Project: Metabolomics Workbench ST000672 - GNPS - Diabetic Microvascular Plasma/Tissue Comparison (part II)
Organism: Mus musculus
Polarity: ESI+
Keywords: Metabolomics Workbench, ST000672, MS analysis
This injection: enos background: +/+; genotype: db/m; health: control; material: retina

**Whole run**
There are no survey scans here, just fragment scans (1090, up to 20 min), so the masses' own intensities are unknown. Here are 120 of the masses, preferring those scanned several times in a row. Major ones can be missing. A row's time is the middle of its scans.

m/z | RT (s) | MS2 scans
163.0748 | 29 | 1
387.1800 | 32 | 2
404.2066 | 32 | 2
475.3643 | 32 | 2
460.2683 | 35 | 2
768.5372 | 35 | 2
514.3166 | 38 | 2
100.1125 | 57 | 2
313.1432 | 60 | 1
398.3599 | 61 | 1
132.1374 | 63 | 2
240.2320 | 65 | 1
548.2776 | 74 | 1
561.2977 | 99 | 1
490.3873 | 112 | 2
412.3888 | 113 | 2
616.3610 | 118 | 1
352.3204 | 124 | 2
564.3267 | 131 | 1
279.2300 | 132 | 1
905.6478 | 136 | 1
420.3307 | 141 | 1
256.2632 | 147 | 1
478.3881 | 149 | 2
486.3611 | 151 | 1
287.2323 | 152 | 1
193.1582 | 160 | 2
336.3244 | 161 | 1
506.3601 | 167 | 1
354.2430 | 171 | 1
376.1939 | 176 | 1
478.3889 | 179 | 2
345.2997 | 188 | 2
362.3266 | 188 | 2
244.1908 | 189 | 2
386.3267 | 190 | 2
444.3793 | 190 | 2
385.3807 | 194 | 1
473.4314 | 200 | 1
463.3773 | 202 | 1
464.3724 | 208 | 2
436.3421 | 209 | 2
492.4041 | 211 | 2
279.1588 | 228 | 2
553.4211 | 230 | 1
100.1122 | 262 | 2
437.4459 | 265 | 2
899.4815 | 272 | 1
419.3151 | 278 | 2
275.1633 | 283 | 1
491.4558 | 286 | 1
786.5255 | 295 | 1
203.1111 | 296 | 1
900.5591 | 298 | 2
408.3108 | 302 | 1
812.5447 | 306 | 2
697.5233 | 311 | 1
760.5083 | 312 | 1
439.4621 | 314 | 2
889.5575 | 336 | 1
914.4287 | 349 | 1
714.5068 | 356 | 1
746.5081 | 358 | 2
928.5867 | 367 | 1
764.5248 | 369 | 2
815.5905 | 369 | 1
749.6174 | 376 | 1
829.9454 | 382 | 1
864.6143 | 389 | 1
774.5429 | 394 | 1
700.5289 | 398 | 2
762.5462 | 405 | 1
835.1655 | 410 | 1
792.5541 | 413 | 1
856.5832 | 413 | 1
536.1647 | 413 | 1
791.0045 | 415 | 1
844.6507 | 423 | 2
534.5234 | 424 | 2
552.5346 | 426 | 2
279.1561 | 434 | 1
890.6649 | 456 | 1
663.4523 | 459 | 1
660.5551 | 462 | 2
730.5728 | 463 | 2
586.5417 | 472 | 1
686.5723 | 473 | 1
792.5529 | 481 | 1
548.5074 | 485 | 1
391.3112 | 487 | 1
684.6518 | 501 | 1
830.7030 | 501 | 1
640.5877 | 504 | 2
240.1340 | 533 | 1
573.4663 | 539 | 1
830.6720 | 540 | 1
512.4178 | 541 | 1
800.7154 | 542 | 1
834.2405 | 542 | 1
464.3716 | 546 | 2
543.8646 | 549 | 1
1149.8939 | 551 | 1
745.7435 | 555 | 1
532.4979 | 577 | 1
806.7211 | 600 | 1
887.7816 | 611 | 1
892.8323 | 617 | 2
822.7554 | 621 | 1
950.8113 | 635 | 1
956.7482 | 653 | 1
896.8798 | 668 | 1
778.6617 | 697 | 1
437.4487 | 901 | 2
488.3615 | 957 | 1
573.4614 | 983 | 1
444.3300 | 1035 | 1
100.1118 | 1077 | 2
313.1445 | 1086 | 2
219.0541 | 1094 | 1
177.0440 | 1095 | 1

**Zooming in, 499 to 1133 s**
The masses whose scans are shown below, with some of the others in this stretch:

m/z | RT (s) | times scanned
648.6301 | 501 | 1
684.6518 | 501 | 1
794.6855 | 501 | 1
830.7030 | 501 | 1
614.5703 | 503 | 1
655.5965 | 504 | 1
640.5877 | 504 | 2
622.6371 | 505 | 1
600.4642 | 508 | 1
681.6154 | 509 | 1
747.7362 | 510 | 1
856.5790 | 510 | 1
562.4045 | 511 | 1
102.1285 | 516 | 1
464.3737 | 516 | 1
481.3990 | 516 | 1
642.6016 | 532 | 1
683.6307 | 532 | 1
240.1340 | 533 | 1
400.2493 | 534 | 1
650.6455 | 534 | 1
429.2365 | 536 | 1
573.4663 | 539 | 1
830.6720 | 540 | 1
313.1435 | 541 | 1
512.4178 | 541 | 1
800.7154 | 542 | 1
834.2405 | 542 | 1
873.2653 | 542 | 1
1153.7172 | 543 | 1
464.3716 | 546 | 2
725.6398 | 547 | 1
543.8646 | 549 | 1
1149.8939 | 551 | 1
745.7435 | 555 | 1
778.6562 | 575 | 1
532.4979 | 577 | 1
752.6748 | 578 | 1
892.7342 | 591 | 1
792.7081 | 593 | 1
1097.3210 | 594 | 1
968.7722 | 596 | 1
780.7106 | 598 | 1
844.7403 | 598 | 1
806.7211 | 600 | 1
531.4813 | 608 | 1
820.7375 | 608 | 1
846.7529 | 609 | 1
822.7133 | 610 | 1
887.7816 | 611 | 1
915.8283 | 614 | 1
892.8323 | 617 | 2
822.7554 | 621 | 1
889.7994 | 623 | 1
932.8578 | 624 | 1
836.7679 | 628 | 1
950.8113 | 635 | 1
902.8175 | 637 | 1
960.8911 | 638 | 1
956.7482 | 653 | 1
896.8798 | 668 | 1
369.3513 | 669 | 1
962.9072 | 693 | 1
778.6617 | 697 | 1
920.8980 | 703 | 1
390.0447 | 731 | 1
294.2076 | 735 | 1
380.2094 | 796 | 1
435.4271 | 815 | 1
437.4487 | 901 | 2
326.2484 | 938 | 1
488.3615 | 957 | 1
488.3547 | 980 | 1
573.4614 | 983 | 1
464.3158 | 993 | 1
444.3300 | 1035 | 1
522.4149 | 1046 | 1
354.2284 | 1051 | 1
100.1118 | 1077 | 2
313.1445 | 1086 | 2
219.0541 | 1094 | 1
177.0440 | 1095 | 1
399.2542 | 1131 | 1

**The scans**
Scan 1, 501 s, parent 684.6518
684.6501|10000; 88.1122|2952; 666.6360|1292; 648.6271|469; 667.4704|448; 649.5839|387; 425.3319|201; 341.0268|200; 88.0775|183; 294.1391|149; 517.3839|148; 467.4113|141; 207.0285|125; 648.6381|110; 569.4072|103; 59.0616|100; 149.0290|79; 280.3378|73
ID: A weak lead: Cer 42:0;O4, C42H85NO5, [M+H]+. This scan alone may not settle the call.
Peak formulas, by exact mass:
  88.1122 = C5H14N+
  648.6271 = C42H82NO3+ loss of 2 H2O
  666.6360 = C42H84NO4+ loss of H2O
  684.6501 = C42H86NO5+ precursor

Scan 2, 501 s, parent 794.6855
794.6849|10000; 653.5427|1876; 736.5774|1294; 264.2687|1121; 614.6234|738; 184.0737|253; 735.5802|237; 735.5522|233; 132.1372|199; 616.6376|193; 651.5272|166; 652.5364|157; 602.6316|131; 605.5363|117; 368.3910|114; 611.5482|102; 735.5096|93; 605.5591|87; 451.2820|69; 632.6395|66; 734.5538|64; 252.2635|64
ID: Ion formula C48H92NO7+; adduct and structure open. This scan alone may not settle the call.

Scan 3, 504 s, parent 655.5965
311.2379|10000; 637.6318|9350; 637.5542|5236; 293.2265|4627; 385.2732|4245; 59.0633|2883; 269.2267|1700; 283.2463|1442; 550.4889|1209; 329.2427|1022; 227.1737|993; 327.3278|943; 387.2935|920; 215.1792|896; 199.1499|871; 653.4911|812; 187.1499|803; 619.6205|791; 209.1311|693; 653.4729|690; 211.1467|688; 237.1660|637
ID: Ion formula probably C39H79N2O5+. Another ion of the same compound would help confirm this.

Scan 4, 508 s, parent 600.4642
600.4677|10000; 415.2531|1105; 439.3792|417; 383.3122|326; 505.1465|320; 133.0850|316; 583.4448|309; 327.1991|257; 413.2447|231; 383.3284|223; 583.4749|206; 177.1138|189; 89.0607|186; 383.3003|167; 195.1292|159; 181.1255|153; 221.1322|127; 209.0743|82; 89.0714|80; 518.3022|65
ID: Likely Polidocanol, CCCCCCCCCCCCOCCOCCOCCOCCOCCOCCOCCOCCOCCO or a close isomer (C30H62O10, [M+NH4]+).
Peak formulas, by exact mass:
  89.0607 = C4H9O2+
  133.0850 = C6H13O3+
  177.1138 = C11H15NO+•
  221.1322 = C17H17+
  415.2531 = C18H39O10+
  439.3792 = C27H51O4+
  583.4448 = C30H63O10+ loss of NH3
  600.4677 = C30H66NO10+ precursor
Structure candidates for C30H62O10 [M+NH4]+, most likely first:
  Polidocanol, CCCCCCCCCCCCOCCOCCOCCOCCOCCOCCOCCOCCOCCO, p=0.29
  CCCCCCCCCCC(C)OCCOCCOCCOCCOCCOCCOCCOCCOCCO (in silico), p=0.04
  not listed, p=0.67

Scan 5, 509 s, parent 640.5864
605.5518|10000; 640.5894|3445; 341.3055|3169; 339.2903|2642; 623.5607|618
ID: diacylglycerol; DG 18:0_18:1; C39H74O5; [M+NH4]+. Double-bond positions are not determined.
Peak formulas, by exact mass:
  339.2903 = C21H39O3+
  341.3055 = C21H41O3+
  605.5518 = C39H73O4+ loss of H2O + NH3
  623.5607 = C39H75O5+ loss of NH3
  640.5894 = C39H78NO5+ precursor

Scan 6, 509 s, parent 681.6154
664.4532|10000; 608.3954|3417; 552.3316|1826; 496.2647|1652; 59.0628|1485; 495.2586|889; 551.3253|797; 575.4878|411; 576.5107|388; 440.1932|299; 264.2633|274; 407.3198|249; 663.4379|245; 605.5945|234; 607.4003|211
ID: Ion formula C41H81N2O5+; adduct and structure open. Another ion of the same compound would help confirm this. Some main peaks are unassigned, so the spectrum may be mixed.

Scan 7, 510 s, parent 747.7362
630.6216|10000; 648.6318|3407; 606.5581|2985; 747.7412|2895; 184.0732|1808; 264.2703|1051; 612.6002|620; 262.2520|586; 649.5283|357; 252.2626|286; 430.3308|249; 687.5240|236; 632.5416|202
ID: Tentative formulas, best first: C48H95N2O3+ 0.20.

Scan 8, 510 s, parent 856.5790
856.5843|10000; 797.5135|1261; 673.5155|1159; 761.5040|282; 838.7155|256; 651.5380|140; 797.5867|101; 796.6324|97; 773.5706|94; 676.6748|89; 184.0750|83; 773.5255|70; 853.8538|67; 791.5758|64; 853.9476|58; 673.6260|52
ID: Ion C48H84NNaO8P+, likely [M+Na]+ of C48H84NO8P; structure open. Likely class: Glycerophospholipids.
Peak formulas, by exact mass:
  184.0750 = C12H10NO+
  673.6260 = C46H82NaO+
  797.5135 = C45H75NaO8P+ loss of C3H9N
  856.5843 = C48H84NNaO8P+ precursor

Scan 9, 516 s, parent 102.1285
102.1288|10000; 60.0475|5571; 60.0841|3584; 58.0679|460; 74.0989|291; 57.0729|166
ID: Ion formula probably C6H16N+.

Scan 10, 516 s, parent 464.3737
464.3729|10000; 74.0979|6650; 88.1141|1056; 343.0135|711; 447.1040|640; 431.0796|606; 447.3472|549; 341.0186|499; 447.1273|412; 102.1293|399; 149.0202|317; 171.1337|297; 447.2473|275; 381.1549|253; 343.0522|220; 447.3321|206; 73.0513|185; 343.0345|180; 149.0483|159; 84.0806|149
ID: Ion formula probably C28H50NO4+. This scan alone may not settle the call.

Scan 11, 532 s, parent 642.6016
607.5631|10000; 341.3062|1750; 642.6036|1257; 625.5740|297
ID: Ion formula probably C39H80NO5+.
Peak formulas, by exact mass:
  341.3062 = C21H41O3+
  607.5631 = C39H75O4+ loss of H2O + NH3
  642.6036 = C39H80NO5+ precursor

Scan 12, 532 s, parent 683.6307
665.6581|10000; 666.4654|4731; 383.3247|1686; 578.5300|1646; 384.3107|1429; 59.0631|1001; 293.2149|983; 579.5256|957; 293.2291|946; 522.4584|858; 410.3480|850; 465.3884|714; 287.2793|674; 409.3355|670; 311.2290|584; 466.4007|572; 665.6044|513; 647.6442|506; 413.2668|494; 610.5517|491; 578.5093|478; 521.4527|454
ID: Ion formula C41H83N2O5+; adduct and structure open. Another ion of the same compound would help confirm this.

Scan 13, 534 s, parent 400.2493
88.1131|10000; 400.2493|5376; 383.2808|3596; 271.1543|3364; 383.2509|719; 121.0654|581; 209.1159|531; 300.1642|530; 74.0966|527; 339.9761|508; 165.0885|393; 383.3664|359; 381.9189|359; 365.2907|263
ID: Low-mass fragments fit 121.0654 C8H9O+, 88.1131 C5H14N+, 74.0966 C4H12N+.

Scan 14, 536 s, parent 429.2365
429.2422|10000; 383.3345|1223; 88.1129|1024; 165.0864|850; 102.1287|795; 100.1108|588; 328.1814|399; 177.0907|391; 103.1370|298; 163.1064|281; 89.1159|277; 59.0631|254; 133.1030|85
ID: Low-mass fragments fit 102.1287 C6H16N+, 88.1129 C5H14N+.

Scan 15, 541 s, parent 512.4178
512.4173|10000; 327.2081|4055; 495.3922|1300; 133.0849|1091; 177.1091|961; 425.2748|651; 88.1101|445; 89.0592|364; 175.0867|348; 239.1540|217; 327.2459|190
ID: Tentative formulas, best first: C32H54N3O2+ 0.59. If C32H54N3O2+: fragment formulas: 495.3922 C32H51N2O2+, 327.2081 C20H27N2O2+, 239.1540 C16H19N2+, 175.0867 C10H11N2O+. Losses from the precursor: NH3 to 495.3922.

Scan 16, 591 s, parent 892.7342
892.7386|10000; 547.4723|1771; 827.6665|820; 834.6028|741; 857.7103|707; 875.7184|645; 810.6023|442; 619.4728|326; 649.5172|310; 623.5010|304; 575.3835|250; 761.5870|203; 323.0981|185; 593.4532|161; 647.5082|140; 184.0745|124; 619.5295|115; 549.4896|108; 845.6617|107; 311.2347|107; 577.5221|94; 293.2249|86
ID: Lipid: TG 54:8 (C57H94O6, [M+NH4]+). Only the total of carbons and double bonds is known.
Peak formulas, by exact mass:
  293.2249 = C22H29+
  547.4723 = C35H63O4+
  549.4896 = C35H65O4+
  593.4532 = C39H61O4+
  619.4728 = C41H63O4+
  619.5295 = C39H71O5+
  623.5010 = C41H67O4+
  647.5082 = C43H67O4+
  649.5172 = C43H69O4+
  875.7184 = C57H95O6+ loss of NH3
  892.7386 = C57H98NO6+ precursor

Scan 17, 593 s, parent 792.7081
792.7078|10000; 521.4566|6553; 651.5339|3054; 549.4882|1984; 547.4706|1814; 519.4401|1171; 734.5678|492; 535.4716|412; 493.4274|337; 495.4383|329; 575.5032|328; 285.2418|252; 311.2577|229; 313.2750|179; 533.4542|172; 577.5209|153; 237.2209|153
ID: Lipid: TG 46:2 (C49H90O6, [M+NH4]+). Sum composition; the individual chains are not resolved.
Peak formulas, by exact mass:
  493.4274 = C31H57O4+
  495.4383 = C31H59O4+
  519.4401 = C33H59O4+
  521.4566 = C33H61O4+
  535.4716 = C34H63O4+
  547.4706 = C35H63O4+
  549.4882 = C35H65O4+
  575.5032 = C37H67O4+
  792.7078 = C49H94NO6+ precursor

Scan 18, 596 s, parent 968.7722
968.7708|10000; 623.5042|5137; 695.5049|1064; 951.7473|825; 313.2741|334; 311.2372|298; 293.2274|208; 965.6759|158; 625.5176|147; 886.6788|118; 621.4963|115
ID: [M+NH4]+ of TG 60:12, C63H98O6 (rule-based lipid annotation).
Peak formulas, by exact mass:
  293.2274 = C22H29+
  311.2372 = C22H31O+
  313.2741 = C19H37O3+
  623.5042 = C41H67O4+
  695.5049 = C47H67O4+
  951.7473 = C63H99O6+ loss of NH3
  968.7708 = C63H102NO6+ precursor

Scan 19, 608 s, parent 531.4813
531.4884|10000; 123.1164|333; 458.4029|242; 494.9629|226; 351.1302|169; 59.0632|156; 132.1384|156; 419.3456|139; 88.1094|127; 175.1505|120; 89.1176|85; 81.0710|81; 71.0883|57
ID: Low-mass fragments fit 132.1384 C7H18NO+, 123.1164 C9H15+, 81.0710 C6H9+.

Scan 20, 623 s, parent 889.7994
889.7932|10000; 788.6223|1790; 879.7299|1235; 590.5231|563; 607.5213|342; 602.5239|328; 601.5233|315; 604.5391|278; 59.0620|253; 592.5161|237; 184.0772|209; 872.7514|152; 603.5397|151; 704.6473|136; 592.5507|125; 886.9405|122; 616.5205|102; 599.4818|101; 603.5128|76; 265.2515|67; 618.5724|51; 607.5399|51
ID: Ion formula probably C55H105N2O6+. Another ion of the same compound would help confirm this.

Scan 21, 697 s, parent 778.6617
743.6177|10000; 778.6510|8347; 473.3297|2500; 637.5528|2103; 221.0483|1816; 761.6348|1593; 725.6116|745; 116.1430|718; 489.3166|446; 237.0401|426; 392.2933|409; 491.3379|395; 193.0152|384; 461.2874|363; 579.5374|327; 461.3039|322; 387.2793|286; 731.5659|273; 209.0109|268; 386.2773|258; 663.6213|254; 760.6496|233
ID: Losses from the precursor: NH3 to 761.6348. Low-mass fragments fit 116.1430 C7H18N+.

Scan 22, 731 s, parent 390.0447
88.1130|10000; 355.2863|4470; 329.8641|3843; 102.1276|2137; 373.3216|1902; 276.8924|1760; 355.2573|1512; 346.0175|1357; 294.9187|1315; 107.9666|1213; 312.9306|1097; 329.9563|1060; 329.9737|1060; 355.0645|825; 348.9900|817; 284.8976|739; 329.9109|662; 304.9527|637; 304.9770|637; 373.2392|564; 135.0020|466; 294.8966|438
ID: Low-mass fragments fit 102.1276 C6H16N+, 88.1130 C5H14N+.

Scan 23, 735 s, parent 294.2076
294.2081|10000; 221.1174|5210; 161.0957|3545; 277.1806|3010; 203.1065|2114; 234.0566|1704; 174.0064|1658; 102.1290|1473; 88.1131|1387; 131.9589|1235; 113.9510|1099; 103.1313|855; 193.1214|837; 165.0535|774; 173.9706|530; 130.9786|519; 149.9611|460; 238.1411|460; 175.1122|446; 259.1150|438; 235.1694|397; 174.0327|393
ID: Tentative formulas, best first: C17H28NO3+ 0.70. If C17H28NO3+: assigned ions: 277.1806 C17H25O3+, 235.1694 C15H23O2+, 221.1174 C13H17O3+, 193.1214 C12H17O2+, 175.1122 C12H15O+, 161.0957 C11H13O+, 88.1131 C5H14N+. Losses from the precursor: NH3 to 277.1806.

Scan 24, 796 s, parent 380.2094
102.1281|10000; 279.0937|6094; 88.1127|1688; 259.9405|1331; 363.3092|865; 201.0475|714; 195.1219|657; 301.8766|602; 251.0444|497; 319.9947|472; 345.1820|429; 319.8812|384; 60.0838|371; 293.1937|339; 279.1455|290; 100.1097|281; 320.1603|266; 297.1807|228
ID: Low-mass fragments fit 102.1281 C6H16N+, 88.1127 C5H14N+.

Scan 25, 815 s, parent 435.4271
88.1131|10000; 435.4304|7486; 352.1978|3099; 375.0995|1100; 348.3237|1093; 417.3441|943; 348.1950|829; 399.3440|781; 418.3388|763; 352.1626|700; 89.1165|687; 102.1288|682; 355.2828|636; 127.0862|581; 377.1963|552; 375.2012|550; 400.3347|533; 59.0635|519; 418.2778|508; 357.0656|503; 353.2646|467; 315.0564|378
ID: Low-mass fragments fit 102.1288 C6H16N+, 88.1131 C5H14N+.

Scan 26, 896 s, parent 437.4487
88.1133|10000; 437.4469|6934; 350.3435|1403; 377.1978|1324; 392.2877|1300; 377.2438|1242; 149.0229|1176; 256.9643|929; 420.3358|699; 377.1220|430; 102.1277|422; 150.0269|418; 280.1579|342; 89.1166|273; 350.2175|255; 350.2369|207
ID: Tentative formulas, best first: C28H57N2O+ 0.11. Low-mass fragments fit 88.1133 C5H14N+.

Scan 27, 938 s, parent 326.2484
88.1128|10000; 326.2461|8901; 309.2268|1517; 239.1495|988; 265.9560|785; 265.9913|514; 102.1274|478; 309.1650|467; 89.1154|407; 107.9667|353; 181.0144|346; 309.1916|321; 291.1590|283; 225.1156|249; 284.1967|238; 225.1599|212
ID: Tentative formulas, best first: C22H32NO+ 0.32. Low-mass fragments fit 88.1128 C5H14N+.

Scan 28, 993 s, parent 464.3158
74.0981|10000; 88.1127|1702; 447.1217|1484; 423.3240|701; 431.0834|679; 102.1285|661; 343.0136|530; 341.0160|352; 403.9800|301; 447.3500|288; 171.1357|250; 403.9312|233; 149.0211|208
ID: Low-mass fragments fit 102.1285 C6H16N+, 88.1127 C5H14N+.

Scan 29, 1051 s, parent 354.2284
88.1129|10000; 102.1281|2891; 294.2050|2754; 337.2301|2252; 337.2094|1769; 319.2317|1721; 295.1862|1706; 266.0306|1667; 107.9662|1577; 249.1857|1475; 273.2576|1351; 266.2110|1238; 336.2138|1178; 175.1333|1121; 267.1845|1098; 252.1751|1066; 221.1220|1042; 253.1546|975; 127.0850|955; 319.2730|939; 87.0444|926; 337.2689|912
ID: Tentative formulas, best first: C19H32NO5+ 0.81. Top candidate: [M+H]+ of C19H31NO5. If C19H32NO5+: assigned product ions: 294.2050 C17H28NO3+, 266.2110 C16H28NO2+, 252.1751 C18H22N+, 249.1857 C16H25O2+, 175.1333 C9H19O3+, 102.1281 C6H16N+, 88.1129 C5H14N+, 87.0444 C4H7O2+.

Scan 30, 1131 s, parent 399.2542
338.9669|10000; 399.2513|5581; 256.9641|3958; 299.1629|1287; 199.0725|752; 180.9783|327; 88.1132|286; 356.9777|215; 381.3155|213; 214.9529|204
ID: Ion formula probably C18H40O7P+. Some main peaks are unassigned, so the spectrum may be mixed.

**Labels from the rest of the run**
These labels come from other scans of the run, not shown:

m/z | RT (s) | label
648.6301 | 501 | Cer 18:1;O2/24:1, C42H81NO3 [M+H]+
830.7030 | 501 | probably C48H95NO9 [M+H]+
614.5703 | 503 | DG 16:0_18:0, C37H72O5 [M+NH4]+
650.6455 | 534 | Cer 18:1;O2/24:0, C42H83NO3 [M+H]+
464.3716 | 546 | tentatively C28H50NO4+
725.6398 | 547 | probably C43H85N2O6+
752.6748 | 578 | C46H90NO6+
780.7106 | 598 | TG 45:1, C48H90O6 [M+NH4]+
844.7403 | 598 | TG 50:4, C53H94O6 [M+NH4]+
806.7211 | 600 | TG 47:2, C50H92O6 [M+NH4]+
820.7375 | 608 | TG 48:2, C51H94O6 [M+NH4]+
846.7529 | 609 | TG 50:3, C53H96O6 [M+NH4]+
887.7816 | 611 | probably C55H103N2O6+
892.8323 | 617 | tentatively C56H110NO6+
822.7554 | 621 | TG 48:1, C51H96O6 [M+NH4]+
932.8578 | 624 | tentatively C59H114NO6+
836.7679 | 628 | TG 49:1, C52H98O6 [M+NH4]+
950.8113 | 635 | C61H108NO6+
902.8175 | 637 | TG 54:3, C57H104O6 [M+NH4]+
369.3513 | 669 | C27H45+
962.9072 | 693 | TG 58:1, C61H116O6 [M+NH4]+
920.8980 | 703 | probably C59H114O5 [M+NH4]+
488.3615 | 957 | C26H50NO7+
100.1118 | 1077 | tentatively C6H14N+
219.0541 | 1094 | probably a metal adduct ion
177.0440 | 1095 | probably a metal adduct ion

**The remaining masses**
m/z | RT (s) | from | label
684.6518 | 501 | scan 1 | tentatively Cer 42:0;O4, C42H85NO5 [M+H]+
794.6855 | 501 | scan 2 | probably C48H92NO7+
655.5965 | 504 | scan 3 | tentatively C39H79N2O5+
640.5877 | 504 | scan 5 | DG 18:0_18:1, C39H74O5 [M+NH4]+
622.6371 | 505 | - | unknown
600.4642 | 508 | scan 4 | likely Polidocanol or an isomer, C30H62O10 [M+NH4]+, usually a lab contaminant
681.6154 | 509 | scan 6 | probably C41H81N2O5+ (the spectrum may be mixed)
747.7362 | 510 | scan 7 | unknown
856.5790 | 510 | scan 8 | probably C48H84NO8P [M+Na]+
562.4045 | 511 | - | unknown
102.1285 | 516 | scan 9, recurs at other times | tentatively C6H16N+ (perhaps background, or a peak's tail)
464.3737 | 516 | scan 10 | tentatively C28H50NO4+
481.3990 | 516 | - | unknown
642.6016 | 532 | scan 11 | tentatively C39H80NO5+
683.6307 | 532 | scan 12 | probably C41H83N2O5+
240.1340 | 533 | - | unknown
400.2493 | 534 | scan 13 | unknown
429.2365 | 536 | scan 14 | unknown
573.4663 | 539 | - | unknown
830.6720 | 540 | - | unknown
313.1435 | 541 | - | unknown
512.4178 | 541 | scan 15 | unknown
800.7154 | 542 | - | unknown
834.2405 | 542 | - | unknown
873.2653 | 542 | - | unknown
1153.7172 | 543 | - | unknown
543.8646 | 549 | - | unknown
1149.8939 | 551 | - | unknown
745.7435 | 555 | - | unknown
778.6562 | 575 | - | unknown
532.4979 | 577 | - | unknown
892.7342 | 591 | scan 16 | TG 54:8, C57H94O6 [M+NH4]+
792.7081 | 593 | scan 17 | TG 46:2, C49H90O6 [M+NH4]+
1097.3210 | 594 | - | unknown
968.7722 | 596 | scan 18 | TG 60:12, C63H98O6 [M+NH4]+
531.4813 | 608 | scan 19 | unknown
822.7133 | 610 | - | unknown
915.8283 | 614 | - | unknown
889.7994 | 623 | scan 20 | tentatively C55H105N2O6+
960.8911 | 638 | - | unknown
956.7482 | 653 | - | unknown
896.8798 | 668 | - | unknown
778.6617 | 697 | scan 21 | unknown
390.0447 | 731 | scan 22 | unknown
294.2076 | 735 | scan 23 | unknown
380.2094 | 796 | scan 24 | unknown
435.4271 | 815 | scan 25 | unknown
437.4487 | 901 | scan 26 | unknown
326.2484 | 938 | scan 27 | unknown
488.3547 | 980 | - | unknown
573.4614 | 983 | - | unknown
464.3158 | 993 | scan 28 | unknown
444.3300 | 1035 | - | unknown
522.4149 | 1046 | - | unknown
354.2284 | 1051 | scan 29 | unknown
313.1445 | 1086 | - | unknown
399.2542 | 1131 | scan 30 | tentatively C18H40O7P+ (the spectrum may be mixed)